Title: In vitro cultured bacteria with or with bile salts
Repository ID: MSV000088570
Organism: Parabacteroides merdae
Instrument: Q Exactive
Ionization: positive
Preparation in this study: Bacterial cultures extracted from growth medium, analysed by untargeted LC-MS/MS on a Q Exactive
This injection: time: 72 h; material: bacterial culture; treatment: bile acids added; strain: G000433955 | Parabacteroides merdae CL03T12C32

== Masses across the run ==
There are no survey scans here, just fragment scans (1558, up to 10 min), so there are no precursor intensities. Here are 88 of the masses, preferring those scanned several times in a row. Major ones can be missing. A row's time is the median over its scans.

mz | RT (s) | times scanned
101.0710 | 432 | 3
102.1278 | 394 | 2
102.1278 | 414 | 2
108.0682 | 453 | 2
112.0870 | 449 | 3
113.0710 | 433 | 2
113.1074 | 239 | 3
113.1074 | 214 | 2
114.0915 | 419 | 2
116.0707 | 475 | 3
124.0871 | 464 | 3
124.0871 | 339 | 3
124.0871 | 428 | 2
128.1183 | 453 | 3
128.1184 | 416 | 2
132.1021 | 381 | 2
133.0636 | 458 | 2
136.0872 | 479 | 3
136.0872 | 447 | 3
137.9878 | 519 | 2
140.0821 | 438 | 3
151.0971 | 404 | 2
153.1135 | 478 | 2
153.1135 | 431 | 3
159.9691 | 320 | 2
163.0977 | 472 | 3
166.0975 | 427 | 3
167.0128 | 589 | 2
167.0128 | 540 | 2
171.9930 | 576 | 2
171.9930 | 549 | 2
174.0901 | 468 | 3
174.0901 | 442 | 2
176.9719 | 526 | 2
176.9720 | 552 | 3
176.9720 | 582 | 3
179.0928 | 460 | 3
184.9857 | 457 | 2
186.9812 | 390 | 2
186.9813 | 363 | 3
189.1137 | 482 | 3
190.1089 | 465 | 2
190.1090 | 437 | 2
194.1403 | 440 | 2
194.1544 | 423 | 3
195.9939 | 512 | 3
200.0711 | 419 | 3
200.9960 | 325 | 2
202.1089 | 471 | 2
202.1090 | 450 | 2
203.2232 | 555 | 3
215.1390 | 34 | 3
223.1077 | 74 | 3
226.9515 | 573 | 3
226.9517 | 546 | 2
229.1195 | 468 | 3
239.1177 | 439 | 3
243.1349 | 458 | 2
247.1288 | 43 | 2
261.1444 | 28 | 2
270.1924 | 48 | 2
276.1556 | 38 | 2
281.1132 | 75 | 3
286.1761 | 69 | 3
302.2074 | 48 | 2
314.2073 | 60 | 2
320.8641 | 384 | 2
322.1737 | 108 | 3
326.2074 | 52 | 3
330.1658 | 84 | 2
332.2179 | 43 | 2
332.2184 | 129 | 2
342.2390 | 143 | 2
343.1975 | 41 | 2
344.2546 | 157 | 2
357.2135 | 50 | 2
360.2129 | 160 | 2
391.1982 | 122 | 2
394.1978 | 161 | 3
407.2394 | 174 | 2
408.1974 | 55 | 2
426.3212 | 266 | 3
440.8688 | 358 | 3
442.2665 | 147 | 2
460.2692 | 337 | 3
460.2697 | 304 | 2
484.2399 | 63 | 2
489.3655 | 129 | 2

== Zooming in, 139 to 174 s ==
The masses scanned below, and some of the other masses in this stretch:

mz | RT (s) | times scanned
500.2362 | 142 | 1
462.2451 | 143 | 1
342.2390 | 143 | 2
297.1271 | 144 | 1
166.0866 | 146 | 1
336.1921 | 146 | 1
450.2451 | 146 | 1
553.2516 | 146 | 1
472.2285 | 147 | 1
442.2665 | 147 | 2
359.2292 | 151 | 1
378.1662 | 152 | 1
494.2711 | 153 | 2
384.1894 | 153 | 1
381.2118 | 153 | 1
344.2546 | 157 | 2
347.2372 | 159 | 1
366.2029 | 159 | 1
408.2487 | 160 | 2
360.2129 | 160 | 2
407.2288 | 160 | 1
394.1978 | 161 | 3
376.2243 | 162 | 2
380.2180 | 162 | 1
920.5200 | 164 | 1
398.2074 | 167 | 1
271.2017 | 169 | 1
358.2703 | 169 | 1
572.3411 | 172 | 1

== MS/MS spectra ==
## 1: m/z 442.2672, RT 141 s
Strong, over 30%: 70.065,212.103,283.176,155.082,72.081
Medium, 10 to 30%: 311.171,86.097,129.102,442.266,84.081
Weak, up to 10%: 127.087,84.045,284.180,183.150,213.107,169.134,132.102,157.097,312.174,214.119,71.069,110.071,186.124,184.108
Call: Peaks explained: 283.176 C13H23N4O3+, 212.103 C9H14N3O3+, 155.082 C7H11N2O2+, 70.065 C4H8N+. Likely formula C20H35N5O6 ([M+H]+, ion C20H36N5O6+). (p = 0.76)

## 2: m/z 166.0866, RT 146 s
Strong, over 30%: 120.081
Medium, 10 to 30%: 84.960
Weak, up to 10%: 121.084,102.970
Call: Mass differences fit CH2O2 to 120.081. Tentatively Phenylalanine, NC(Cc1ccccc1)C(=O)O (C9H11NO2, [M+H]+). (p = 0.50).
Candidates for C9H11NO2 [M+H]+, with the chance of each: Phenylalanine, NC(Cc1ccccc1)C(=O)O 0.50; not listed 0.50

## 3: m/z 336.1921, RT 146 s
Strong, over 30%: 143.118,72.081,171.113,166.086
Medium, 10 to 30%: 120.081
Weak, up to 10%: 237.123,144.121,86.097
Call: Fragment formulas: 237.123 C12H17N2O3+, 171.113 C8H15N2O2+, 166.086 C9H12NO2+, 143.118 C7H15N2O+, 120.081 C8H10N+, 72.081 C4H10N+. Tentatively Ala-Val-Phe, CC(N)C(=O)NC(C(=O)NC(Cc1ccccc1)C(=O)O)C(C)C or a related isomer (C17H25N3O4, [M+H]+). (p = 0.53). Likely class: Polypeptides.
Candidates for C17H25N3O4 [M+H]+, with the chance of each: Ala-Val-Phe, CC(N)C(=O)NC(C(=O)NC(Cc1ccccc1)C(=O)O)C(C)C 0.25; Val-Ala-Phe, CC(NC(=O)C(N)C(C)C)C(=O)NC(Cc1ccccc1)C(=O)O 0.07; not listed 0.68

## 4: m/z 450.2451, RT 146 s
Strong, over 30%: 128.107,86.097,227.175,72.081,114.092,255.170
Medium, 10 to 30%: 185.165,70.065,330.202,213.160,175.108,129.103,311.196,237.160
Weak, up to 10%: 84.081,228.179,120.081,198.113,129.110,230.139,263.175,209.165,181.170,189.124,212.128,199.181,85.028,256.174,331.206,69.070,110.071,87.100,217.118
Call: Small ions: 128.107 C7H14NO+, 114.092 C6H12NO+, 86.097 C5H12N+, 72.081 C4H10N+, 70.065 C4H8N+. Often a marker: 86.097 (leucine or isoleucine immonium), 70.065 (proline immonium); isomers are possible. Tentative formulas, best first: C19H36N3O9+, score 0.14. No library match.

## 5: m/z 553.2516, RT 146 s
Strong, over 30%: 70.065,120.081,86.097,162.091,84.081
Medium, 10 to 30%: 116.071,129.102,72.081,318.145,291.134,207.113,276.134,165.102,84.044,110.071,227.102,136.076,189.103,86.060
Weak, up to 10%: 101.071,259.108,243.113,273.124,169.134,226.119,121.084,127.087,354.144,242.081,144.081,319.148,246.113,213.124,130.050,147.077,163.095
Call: Small ions: 120.081 C8H10N+, 116.071 C5H10NO2+, 86.097 C5H12N+, 84.081 C5H10N+, 70.065 C4H8N+. Often a marker: 120.081 (phenylalanine immonium), 86.097 (leucine or isoleucine immonium), 84.081 (lysine or pipecolate immonium); isomers are possible. Formula: undetermined. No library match.

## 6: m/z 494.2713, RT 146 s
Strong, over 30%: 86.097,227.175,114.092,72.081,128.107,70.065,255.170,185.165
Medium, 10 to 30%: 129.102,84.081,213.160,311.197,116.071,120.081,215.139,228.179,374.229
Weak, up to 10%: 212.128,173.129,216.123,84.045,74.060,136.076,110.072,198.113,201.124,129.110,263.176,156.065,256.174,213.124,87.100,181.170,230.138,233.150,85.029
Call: Small ions: 128.107 C7H14NO+, 114.092 C6H12NO+, 86.097 C5H12N+, 72.081 C4H10N+, 70.065 C4H8N+. Often a marker: 86.097 (leucine or isoleucine immonium), 70.065 (proline immonium); isomers are possible. Tentative formulas, best first: C21H40N3O10+, score 0.26. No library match.

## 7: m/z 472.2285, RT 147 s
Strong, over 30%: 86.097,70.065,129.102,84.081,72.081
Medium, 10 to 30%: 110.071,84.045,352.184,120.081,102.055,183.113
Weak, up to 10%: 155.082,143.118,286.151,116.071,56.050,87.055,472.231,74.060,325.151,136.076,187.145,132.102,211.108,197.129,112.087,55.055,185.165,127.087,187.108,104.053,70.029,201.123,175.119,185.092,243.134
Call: Small ions: 129.102 C6H13N2O+, 86.097 C5H12N+, 84.081 C5H10N+, 72.081 C4H10N+, 70.065 C4H8N+. Often a marker: 86.097 (leucine or isoleucine immonium), 84.081 (lysine or pipecolate immonium), 70.065 (proline immonium); isomers are possible. Tentative formulas, best first: C21H34N3O9+, score 0.25. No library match.

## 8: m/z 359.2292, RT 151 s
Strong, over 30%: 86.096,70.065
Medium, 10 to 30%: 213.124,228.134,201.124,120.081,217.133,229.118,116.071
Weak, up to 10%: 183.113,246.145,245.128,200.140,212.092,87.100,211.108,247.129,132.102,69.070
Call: Fragment formulas: 228.134 C10H18N3O3+, 213.124 C10H17N2O3+, 201.124 C9H17N2O3+, 120.081 C8H10N+, 86.096 C5H12N+, 70.065 C4H8N+. Tentatively Leu-Asn-Ile, CCC(C)C(NC(=O)C(CC(N)=O)NC(=O)C(N)CC(C)C)C(=O)O or a related isomer (C16H30N4O5, [M+H]+). (p = 0.51).
Candidates for C16H30N4O5 [M+H]+, with the chance of each: Leu-Asn-Ile, CCC(C)C(NC(=O)C(CC(N)=O)NC(=O)C(N)CC(C)C)C(=O)O 0.17; Ile-Asn-Ile, CCC(C)C(N)C(=O)NC(CC(N)=O)C(=O)NC(C(=O)O)C(C)CC 0.12; Ile-Asn-Leu, CCC(C)C(N)C(=O)NC(CC(N)=O)C(=O)NC(CC(C)C)C(=O)O 0.07; Leu-Asn-Leu, CC(C)CC(N)C(=O)NC(CC(N)=O)C(=O)NC(CC(C)C)C(=O)O 0.06; not listed 0.58

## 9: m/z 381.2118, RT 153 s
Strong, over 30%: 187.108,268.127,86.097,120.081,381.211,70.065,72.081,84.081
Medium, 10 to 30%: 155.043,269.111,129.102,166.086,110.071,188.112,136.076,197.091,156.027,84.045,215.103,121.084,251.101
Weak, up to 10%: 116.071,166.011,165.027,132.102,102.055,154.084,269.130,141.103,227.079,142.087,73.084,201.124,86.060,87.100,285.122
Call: Comes out with scan 8, and the two masses fit one molecule, C16H30N4O5, as [M+H]+ there and [M+Na]+ here. The ion is then C16H30N4NaO5+.

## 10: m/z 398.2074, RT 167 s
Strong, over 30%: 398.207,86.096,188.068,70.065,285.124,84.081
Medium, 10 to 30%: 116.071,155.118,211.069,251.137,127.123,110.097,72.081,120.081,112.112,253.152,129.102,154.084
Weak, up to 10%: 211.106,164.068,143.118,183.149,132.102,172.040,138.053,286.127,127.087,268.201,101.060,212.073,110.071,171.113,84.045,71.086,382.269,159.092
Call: Ion formula C22H28N3O4+; adduct and structure open. This ion alone may not settle the call. (p = 0.95)

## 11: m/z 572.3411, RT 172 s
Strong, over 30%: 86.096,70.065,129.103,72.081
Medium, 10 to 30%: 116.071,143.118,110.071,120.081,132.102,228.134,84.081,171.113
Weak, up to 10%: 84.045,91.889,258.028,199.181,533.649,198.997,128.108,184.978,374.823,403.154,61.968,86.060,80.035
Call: Small ions: 129.103 C6H13N2O+, 116.071 C5H10NO2+, 86.096 C5H12N+, 72.081 C4H10N+, 70.065 C4H8N+. Often a marker: 86.096 (leucine or isoleucine immonium), 70.065 (proline immonium); isomers are possible. Formula: undetermined. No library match.

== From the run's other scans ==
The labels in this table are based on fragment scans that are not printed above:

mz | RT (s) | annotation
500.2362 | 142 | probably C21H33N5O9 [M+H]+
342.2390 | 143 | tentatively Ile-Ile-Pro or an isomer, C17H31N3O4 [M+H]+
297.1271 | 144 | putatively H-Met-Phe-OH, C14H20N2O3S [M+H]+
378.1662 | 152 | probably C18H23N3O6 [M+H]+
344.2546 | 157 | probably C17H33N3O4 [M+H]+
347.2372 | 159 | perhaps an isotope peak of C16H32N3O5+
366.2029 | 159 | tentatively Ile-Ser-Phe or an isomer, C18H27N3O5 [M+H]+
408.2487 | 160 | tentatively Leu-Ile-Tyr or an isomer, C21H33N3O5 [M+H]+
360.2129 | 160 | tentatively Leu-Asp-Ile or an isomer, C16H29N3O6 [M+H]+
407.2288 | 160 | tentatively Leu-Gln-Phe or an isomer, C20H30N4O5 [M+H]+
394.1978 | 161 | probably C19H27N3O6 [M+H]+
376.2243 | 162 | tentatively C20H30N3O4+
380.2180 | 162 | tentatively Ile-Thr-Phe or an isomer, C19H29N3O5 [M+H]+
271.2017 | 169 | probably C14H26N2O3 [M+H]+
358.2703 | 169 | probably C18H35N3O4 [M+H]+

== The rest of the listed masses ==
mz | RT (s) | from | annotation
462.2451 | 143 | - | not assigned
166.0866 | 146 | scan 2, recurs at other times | tentatively Phenylalanine, C9H11NO2 [M+H]+ (perhaps background, or a peak's tail)
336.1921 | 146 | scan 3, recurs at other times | tentatively Ala-Val-Phe or an isomer, C17H25N3O4 [M+H]+ (perhaps background, or a peak's tail)
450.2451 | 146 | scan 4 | not assigned
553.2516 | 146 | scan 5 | not assigned
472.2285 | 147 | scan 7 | not assigned
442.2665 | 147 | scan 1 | probably C20H35N5O6 [M+H]+
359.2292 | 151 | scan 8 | tentatively Leu-Asn-Ile or an isomer, C16H30N4O5 [M+H]+
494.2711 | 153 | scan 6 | not assigned
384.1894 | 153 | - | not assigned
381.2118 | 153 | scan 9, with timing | probably [M+Na]+ of the molecule that gives 359.2292 (tentatively Leu-Asn-Ile or an isomer)
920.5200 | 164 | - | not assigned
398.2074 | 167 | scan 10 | probably C22H28N3O4+
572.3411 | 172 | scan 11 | not assigned

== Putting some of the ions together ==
- At 151 s, 2 masses probably come from one molecule, tentatively Leu-Asn-Ile or an isomer (C16H30N4O5): 359.2292 [M+H]+ and 381.2118 [M+Na]+.